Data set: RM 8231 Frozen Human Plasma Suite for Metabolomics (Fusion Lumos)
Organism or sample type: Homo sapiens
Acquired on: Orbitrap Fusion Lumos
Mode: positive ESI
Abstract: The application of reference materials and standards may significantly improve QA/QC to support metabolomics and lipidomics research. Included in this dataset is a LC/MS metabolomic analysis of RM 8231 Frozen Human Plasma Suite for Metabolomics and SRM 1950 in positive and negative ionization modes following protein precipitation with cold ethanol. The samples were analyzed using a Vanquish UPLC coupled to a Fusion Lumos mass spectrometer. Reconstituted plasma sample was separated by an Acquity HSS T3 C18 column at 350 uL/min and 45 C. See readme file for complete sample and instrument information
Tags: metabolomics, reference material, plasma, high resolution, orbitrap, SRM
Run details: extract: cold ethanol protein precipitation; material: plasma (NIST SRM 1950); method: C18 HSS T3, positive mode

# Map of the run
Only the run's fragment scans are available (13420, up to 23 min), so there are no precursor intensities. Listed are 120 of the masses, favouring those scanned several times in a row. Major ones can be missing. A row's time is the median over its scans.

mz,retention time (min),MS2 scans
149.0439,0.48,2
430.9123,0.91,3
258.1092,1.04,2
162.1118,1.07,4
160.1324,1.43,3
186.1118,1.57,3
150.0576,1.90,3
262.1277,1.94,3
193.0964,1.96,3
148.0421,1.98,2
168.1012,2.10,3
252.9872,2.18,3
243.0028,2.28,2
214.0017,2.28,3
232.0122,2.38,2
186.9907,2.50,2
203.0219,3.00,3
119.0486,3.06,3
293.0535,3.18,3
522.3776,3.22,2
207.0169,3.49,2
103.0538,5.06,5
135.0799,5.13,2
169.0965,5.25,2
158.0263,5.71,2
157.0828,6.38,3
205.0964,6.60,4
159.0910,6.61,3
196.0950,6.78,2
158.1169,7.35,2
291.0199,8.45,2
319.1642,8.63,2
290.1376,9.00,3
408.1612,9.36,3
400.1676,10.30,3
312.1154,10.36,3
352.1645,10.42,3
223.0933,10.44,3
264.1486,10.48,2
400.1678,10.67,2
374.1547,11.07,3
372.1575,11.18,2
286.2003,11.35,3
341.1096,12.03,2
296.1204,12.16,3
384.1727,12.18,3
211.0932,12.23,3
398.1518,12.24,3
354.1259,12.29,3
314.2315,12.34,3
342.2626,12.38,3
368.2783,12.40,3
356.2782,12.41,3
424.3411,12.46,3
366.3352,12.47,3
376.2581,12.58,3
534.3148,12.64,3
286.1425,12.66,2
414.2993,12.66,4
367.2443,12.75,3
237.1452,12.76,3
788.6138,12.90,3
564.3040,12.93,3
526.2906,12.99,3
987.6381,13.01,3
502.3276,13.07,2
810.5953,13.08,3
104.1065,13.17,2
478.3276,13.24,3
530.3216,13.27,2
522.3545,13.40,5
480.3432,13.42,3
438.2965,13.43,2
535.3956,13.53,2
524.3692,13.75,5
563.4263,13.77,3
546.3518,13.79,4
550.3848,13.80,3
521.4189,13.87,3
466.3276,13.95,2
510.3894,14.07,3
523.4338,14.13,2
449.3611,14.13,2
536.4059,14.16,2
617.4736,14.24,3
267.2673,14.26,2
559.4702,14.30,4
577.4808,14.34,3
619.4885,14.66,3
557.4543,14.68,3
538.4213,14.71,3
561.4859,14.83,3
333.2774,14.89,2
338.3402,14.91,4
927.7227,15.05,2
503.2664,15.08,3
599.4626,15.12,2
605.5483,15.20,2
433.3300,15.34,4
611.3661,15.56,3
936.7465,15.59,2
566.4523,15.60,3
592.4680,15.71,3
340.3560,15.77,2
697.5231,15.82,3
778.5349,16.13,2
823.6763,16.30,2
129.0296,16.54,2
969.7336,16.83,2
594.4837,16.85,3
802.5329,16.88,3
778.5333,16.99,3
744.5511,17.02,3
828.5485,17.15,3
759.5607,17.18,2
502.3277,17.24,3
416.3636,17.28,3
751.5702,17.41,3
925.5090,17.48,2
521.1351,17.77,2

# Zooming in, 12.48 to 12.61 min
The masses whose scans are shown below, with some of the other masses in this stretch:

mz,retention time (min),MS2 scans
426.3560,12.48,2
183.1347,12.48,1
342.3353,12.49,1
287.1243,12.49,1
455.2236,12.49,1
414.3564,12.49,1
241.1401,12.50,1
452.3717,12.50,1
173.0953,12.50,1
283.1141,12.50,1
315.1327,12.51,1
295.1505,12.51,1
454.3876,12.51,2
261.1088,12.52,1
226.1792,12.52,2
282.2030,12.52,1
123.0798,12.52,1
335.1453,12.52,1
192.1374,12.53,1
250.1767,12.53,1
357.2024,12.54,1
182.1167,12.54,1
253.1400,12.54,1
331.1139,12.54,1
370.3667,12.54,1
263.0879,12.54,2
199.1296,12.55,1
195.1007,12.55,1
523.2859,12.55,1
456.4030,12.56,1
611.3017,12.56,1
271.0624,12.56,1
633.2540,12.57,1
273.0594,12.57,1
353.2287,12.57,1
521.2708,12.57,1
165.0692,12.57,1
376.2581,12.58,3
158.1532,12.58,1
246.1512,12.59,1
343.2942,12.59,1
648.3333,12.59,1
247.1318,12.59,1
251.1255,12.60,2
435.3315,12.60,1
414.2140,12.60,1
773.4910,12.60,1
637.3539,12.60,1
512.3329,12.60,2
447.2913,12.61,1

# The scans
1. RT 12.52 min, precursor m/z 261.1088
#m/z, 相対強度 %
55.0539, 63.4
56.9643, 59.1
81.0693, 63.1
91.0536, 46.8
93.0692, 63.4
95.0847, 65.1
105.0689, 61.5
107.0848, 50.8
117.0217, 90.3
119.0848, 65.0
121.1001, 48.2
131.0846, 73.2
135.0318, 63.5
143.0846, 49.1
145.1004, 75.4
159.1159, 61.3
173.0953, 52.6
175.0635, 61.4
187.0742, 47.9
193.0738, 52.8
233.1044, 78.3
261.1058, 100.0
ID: Likely formula C13H18O4 ([M+Na]+, ion C13H18NaO4+). This scan alone may not settle the call.
Peak formulas, by exact mass: m/z 261.1058 C13H18NaO4+ (precursor) | m/z 187.0742 C12H11O2+ | m/z 173.0953 C12H13O+ | m/z 159.1159 C12H15+ | m/z 145.1004 C11H13+ | m/z 143.0846 C11H11+ | m/z 131.0846 C10H11+ | m/z 121.1001 C9H13+ | m/z 119.0848 C9H11+ | m/z 107.0848 C8H11+ | m/z 105.0689 C8H9+ | m/z 95.0847 C7H11+ | m/z 93.0692 C7H9+ | m/z 91.0536 C7H7+ | m/z 81.0693 C6H9+ | m/z 55.0539 C4H7+

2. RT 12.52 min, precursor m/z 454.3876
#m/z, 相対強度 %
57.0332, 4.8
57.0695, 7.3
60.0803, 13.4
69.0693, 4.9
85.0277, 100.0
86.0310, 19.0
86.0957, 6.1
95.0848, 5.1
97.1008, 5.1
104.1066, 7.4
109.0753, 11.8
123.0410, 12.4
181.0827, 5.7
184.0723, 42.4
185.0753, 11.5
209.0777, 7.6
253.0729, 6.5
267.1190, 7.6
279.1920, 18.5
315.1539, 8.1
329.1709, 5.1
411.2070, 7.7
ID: Low-mass fragments fit 109.0753 C6H9N2+, 104.1066 C5H14NO+, 97.1008 C7H13+, 95.0848 C7H11+, 86.0957 C5H12N+, 85.0277 C4H5O2+, 60.0803 C3H10N+, 57.0695 C4H9+. No confident formula. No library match.

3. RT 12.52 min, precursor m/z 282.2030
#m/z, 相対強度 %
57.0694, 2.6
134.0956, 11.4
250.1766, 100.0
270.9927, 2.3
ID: Precursor loses CH4O to 250.1766. Ranked ion formulas (unconfirmed): C14H29NNaO3+, score 0.10. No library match.

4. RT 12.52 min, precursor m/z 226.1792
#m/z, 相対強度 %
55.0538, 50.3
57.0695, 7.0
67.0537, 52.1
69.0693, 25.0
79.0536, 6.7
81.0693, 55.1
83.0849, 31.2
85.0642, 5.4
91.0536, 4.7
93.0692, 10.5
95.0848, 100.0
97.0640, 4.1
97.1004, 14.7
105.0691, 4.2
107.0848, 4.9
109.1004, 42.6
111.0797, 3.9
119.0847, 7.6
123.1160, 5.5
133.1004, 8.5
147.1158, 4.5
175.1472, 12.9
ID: Composition C13H24NO2+; not identified further.
Peak formulas, by exact mass: m/z 147.1158 C11H15+ | m/z 133.1004 C10H13+ | m/z 123.1160 C9H15+ | m/z 119.0847 C9H11+ | m/z 109.1004 C8H13+ | m/z 107.0848 C8H11+ | m/z 105.0691 C8H9+ | m/z 97.1004 C7H13+ | m/z 97.0640 C6H9O+ | m/z 95.0848 C7H11+ | m/z 93.0692 C7H9+ | m/z 91.0536 C7H7+ | m/z 85.0642 C5H9O+ | m/z 83.0849 C6H11+ | m/z 81.0693 C6H9+ | m/z 79.0536 C6H7+ | m/z 69.0693 C5H9+ | m/z 67.0537 C5H7+ | m/z 57.0695 C4H9+ | m/z 55.0538 C4H7+

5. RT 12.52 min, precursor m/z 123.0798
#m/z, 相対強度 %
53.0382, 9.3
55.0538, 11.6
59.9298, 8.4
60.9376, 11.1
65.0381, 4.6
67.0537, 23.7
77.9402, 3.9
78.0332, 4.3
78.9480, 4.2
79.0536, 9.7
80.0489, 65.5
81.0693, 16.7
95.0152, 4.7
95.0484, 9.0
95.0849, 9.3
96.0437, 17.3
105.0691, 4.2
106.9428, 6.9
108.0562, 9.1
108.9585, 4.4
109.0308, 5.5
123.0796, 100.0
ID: Ion formula probably C8H11O+. This scan alone may not settle the call.

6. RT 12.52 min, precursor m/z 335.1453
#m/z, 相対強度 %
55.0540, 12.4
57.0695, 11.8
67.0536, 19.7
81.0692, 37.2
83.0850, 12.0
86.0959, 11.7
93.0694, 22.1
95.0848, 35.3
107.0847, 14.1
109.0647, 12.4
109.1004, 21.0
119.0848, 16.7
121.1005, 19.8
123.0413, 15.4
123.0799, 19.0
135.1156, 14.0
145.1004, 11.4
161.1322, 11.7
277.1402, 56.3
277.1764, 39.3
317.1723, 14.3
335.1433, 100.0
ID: Low-mass fragments fit 145.1004 C11H13+, 135.1156 C10H15+, 123.0799 C8H11O+, 121.1005 C9H13+, 119.0848 C9H11+, 109.1004 C8H13+, 109.0647 C7H9O+, 107.0847 C8H11+, 95.0848 C7H11+, 93.0694 C7H9+, 86.0959 C5H12N+, 83.0850 C6H11+, 81.0692 C6H9+, 67.0536 C5H7+, 57.0695 C4H9+, 55.0540 C4H7+. No confident formula. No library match.

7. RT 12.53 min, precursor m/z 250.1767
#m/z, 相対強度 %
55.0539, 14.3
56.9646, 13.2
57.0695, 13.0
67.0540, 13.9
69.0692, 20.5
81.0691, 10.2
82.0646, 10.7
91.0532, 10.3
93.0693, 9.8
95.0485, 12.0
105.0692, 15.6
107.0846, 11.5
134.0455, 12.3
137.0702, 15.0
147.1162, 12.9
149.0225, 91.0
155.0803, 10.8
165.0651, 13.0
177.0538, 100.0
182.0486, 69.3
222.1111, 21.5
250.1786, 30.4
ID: Composition C13H25NNaO2+; not identified further. This ion alone may not settle the call. Much of the strong signal is not assigned to this ion.

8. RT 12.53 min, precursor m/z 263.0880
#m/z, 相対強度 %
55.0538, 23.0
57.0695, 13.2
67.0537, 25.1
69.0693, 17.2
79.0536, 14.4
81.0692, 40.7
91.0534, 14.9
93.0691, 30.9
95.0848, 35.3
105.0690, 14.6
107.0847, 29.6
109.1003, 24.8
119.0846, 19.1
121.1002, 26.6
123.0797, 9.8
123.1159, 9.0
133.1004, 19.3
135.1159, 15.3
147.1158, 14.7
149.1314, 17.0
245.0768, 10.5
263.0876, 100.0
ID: Likely formula C12H16O5 ([M+Na]+, ion C12H16NaO5+).
Possible structures for C12H16O5 [M+Na]+ (probability): CMPF, CCCc1oc(CCC(=O)O)c(C(=O)O)c1C (0.28) | 2-carboxyethyl-5-furanpentanoic acid, O=C(O)CCCCc1ccc(CCC(=O)O)o1 (0.08) | CCCC1CC2=C(C(O)O1)C(O)C1OC1C2=O (0.05) | none of these (0.59)
Peak formulas, by exact mass: m/z 263.0876 C12H16NaO5+ (precursor) | m/z 245.0768 C12H14NaO4+ | m/z 135.1159 C10H15+ | m/z 133.1004 C10H13+ | m/z 123.1159 C9H15+ | m/z 123.0797 C8H11O+ | m/z 121.1002 C9H13+ | m/z 119.0846 C9H11+ | m/z 109.1003 C8H13+ | m/z 107.0847 C8H11+ | m/z 105.0690 C8H9+ | m/z 95.0848 C7H11+ | m/z 93.0691 C7H9+ | m/z 91.0534 C7H7+ | m/z 81.0692 C6H9+ | m/z 79.0536 C6H7+ | m/z 69.0693 C5H9+ | m/z 67.0537 C5H7+ | m/z 57.0695 C4H9+ | m/z 55.0538 C4H7+

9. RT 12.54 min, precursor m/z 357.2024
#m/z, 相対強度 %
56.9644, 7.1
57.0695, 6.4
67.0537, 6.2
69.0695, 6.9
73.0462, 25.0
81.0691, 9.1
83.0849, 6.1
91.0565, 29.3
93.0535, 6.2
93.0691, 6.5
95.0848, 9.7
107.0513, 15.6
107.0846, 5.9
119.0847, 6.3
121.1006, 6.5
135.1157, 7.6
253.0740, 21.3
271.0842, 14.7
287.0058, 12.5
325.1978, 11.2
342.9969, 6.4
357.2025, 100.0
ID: Ion formula probably C20H30NaO4+. This scan alone may not settle the call.

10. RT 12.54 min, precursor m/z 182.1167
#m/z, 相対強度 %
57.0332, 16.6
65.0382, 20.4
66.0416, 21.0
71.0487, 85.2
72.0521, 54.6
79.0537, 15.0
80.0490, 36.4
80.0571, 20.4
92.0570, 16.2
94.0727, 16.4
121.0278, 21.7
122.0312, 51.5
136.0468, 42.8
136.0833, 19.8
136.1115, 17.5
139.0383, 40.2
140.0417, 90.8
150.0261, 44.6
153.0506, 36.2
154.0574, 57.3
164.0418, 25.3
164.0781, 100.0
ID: Likely formula C10H15NO2 ([M+H]+, ion C10H16NO2+). Much of the strong signal is not assigned to this ion.

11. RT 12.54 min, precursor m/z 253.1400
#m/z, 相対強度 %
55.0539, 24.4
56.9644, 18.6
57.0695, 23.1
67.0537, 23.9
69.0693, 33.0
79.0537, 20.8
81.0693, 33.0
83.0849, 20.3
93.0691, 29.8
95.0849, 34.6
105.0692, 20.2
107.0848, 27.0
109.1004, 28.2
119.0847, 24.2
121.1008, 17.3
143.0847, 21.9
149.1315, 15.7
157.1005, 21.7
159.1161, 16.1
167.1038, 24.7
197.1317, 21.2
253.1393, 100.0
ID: Ion formula probably C12H22NaO4+. This spectrum alone may not be enough to confirm it.
Peak formulas, by exact mass: m/z 253.1393 C12H22NaO4+ (precursor) | m/z 167.1038 C8H16NaO2+ | m/z 159.1161 C12H15+ | m/z 157.1005 C12H13+ | m/z 149.1315 C11H17+ | m/z 143.0847 C11H11+ | m/z 121.1008 C9H13+ | m/z 119.0847 C9H11+ | m/z 109.1004 C8H13+ | m/z 107.0848 C8H11+ | m/z 105.0692 C8H9+ | m/z 95.0849 C7H11+ | m/z 93.0691 C7H9+ | m/z 83.0849 C6H11+ | m/z 81.0693 C6H9+ | m/z 79.0537 C6H7+ | m/z 69.0693 C5H9+ | m/z 67.0537 C5H7+ | m/z 57.0695 C4H9+ | m/z 55.0539 C4H7+

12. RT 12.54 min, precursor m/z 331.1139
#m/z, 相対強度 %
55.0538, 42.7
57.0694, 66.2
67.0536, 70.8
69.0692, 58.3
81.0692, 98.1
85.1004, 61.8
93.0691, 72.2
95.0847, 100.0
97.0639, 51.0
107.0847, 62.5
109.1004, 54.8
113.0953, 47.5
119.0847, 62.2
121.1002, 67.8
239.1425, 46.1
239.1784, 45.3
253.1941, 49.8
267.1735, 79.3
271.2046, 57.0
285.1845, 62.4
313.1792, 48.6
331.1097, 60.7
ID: Ion formula probably C16H20NaO6+.
Peak formulas, by exact mass: m/z 331.1097 C16H20NaO6+ (precursor) | m/z 121.1002 C9H13+ | m/z 119.0847 C9H11+ | m/z 113.0953 C7H13O+ | m/z 109.1004 C8H13+ | m/z 107.0847 C8H11+ | m/z 97.0639 C6H9O+ | m/z 95.0847 C7H11+ | m/z 93.0691 C7H9+ | m/z 85.1004 C6H13+ | m/z 81.0692 C6H9+ | m/z 69.0692 C5H9+ | m/z 67.0536 C5H7+ | m/z 57.0694 C4H9+ | m/z 55.0538 C4H7+

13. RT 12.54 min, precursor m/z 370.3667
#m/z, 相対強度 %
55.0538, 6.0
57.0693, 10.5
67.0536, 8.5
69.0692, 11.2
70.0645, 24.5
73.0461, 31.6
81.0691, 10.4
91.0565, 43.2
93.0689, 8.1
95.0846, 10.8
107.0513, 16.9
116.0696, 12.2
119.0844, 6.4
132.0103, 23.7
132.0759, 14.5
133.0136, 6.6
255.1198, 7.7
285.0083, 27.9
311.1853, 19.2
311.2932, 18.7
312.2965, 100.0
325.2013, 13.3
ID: Ion formula probably C23H48NO2+. Much of the strong signal is not assigned to this ion.

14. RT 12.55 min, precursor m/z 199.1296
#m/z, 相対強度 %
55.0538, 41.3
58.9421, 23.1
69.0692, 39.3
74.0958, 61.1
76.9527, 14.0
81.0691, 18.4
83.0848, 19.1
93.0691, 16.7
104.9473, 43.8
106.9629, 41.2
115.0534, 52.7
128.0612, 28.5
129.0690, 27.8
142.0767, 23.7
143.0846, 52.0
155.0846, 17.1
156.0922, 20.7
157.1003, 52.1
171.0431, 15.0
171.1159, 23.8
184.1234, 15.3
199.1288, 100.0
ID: Low-mass fragments fit 74.0958 C4H12N+. No confident formula. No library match.

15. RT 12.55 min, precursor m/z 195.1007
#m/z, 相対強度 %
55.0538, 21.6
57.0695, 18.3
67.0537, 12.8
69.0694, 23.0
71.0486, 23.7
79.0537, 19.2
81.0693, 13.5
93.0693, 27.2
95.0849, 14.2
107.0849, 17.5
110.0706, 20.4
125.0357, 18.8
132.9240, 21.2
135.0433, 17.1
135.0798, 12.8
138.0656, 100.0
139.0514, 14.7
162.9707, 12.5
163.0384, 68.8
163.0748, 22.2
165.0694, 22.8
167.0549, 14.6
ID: Composition C11H15O3+; not identified further.
Peak formulas, by exact mass: m/z 163.0748 C10H11O2+ | m/z 138.0656 C8H10O2+• | m/z 135.0798 C9H11O+ | m/z 135.0433 C8H7O2+ | m/z 107.0849 C8H11+ | m/z 95.0849 C7H11+ | m/z 93.0693 C7H9+ | m/z 81.0693 C6H9+ | m/z 79.0537 C6H7+ | m/z 71.0486 C4H7O+ | m/z 69.0694 C5H9+ | m/z 67.0537 C5H7+ | m/z 57.0695 C4H9+ | m/z 55.0538 C4H7+

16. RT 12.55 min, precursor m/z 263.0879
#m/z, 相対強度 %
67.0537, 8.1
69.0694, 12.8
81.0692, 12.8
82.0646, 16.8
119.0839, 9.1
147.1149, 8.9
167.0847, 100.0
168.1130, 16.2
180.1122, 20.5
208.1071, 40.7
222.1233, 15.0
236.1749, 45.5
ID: Composition C12H16NaO5+; not identified further. This scan alone may not settle the call.

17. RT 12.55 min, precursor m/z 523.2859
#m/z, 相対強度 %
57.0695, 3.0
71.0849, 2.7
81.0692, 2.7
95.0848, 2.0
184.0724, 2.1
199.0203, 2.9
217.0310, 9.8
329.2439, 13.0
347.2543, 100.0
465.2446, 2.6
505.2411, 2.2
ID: Likely formula C26H44O9 ([M+Na]+, ion C26H44NaO9+).
Peak formulas, by exact mass: m/z 347.2543 C20H36NaO3+ | m/z 329.2439 C20H34NaO2+ | m/z 217.0310 C6H10NaO7+

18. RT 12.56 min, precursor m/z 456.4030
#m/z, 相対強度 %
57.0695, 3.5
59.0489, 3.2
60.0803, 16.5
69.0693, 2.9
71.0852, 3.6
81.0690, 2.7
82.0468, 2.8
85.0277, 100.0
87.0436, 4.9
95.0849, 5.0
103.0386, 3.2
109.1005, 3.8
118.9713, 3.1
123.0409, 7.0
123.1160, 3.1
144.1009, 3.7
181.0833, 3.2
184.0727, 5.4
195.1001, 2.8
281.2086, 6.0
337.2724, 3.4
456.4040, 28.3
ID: Composition C27H54NO4+; not identified further. Class: Fatty Acyls.
Peak formulas, by exact mass: m/z 456.4040 C27H54NO4+ (precursor) | m/z 95.0849 C7H11+ | m/z 87.0436 C4H7O2+ | m/z 85.0277 C4H5O2+ | m/z 60.0803 C3H10N+

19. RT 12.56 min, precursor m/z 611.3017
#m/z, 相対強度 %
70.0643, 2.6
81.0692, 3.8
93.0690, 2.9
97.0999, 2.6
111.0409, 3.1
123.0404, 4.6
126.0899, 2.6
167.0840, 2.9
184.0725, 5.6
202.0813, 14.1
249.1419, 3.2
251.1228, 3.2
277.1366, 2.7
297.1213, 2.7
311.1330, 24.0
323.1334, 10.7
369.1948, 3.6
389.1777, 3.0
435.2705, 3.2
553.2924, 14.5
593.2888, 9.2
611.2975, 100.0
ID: Precursor loses H2O to 593.2888, C6H8O6 to 435.2705. Low-mass fragments fit 97.0999 C7H13+, 93.0690 C7H9+, 81.0692 C6H9+, 70.0643 C4H8N+. No confident formula. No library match.

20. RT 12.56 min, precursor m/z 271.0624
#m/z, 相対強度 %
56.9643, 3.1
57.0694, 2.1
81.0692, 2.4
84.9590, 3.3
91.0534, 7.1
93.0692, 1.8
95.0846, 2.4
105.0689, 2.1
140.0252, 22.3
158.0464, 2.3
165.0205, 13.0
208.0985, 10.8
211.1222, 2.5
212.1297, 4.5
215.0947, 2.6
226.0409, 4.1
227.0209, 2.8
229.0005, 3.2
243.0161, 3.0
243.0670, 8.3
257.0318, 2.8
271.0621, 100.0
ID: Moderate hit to Nordiazepam, O=C1CN=C(c2ccccc2)c2cc(Cl)ccc2N1; C15H11ClN2O as [M+H]+. The formula is firmer than the structure. (Organoheterocyclic compounds / Benzodiazepines).
Peak formulas, by exact mass: m/z 271.0621 C15H12ClN2O+ (precursor) | m/z 243.0670 C14H12ClN2+ | m/z 226.0409 C14H9ClN+ | m/z 208.0985 C14H12N2+• | m/z 165.0205 C8H6ClN2+ | m/z 158.0464 C9H6N2O+• | m/z 140.0252 C7H7ClN+ | m/z 91.0534 C7H7+

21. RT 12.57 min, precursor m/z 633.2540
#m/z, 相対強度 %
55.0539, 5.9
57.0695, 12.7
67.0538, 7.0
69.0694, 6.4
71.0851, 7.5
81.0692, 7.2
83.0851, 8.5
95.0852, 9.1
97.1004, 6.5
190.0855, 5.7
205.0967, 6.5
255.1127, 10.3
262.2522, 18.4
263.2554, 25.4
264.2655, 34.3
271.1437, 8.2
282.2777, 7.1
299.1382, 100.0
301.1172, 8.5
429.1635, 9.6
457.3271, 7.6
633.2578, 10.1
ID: Ion formula probably C33H37N4O9+. This spectrum alone may not be enough to confirm it.

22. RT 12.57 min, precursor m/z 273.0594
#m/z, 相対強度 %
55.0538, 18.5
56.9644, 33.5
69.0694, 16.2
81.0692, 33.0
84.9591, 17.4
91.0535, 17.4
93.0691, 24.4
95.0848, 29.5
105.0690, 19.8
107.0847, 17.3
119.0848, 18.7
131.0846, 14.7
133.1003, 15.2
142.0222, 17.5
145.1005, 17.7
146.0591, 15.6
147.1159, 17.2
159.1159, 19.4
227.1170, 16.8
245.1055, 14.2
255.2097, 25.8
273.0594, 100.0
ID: Ion formula probably C15H12ClN2O+. What was isolated is the M+2 isotope of that ion.

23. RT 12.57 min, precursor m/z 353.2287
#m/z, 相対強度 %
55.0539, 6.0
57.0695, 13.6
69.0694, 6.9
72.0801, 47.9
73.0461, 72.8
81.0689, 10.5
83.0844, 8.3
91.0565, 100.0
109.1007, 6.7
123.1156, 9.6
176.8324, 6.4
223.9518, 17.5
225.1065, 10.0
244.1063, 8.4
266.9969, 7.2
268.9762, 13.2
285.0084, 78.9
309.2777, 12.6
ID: Reads as siloxane background ion.

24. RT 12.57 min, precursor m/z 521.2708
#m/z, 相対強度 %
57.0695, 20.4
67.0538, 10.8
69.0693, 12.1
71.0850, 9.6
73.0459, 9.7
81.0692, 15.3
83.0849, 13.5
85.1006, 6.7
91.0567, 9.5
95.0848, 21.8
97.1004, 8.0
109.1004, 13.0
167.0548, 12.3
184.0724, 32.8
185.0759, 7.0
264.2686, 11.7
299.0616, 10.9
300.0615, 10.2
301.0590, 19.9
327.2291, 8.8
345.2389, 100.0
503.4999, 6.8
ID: Precursor loses C6H8O6 to 345.2389. Low-mass fragments fit 109.1004 C8H13+, 97.1004 C7H13+, 95.0848 C7H11+, 85.1006 C6H13+, 83.0849 C6H11+, 81.0692 C6H9+, 71.0850 C5H11+, 69.0693 C5H9+, 67.0538 C5H7+, 57.0695 C4H9+. No confident formula. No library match.

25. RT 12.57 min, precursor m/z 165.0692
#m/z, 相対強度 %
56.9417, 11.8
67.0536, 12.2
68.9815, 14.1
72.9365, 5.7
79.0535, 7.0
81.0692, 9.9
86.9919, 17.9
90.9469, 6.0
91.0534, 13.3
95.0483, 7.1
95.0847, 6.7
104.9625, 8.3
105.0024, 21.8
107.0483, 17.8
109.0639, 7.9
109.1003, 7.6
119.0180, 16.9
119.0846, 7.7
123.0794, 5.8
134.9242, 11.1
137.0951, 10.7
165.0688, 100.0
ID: Ion formula probably C13H9+. This scan alone may not settle the call.

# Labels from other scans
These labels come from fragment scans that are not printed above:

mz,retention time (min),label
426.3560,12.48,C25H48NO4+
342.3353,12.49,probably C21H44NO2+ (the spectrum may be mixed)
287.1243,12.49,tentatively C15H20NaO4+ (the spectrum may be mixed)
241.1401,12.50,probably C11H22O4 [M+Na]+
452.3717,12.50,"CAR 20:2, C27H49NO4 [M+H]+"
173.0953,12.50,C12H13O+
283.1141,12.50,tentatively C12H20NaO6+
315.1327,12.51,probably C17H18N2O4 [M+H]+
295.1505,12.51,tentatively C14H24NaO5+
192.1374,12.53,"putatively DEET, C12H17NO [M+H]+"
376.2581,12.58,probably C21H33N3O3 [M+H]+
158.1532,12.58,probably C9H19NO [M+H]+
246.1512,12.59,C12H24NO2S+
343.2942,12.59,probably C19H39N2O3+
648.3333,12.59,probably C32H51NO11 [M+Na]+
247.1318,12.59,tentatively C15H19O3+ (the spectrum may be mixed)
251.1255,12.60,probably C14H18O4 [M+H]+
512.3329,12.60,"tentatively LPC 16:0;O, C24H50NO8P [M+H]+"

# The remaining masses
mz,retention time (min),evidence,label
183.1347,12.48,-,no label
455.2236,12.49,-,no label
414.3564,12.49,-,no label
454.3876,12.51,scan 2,no label
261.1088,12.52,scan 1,probably C13H18O4 [M+Na]+
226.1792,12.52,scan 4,C13H24NO2+
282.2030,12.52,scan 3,no label
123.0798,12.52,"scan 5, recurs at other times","tentatively C8H11O+ (perhaps background, or a peak's tail)"
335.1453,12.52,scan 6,no label
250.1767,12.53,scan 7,probably C13H25NNaO2+ (the spectrum may be mixed)
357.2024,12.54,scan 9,tentatively C20H30NaO4+
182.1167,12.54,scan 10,probably C10H15NO2 [M+H]+ (the spectrum may be mixed)
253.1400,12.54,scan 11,tentatively C12H22NaO4+
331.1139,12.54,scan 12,tentatively C16H20NaO6+
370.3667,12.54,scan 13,tentatively C23H48NO2+ (the spectrum may be mixed)
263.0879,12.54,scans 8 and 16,probably C12H16O5 [M+Na]+
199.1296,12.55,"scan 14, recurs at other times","no label (perhaps background, or a peak's tail)"
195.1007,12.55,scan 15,C11H15O3+
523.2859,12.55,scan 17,probably C26H44O9 [M+Na]+
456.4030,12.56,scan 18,C27H54NO4+
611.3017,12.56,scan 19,no label
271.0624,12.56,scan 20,"tentatively Nordiazepam or an isomer, C15H11ClN2O [M+H]+"
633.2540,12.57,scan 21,tentatively C33H37N4O9+
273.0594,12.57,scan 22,perhaps an isotope peak of C15H12ClN2O+
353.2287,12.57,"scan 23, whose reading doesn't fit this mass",no label
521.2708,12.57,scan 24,no label
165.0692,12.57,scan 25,tentatively C13H9+
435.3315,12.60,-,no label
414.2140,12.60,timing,probably [M+K]+ of the molecule that gives 376.2581 (C21H33N3O3)
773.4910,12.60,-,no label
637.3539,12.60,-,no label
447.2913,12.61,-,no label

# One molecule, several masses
- At 12.58 min, 2 masses probably come from one molecule, C21H33N3O3: 376.2581 [M+H]+ and 414.2140 [M+K]+.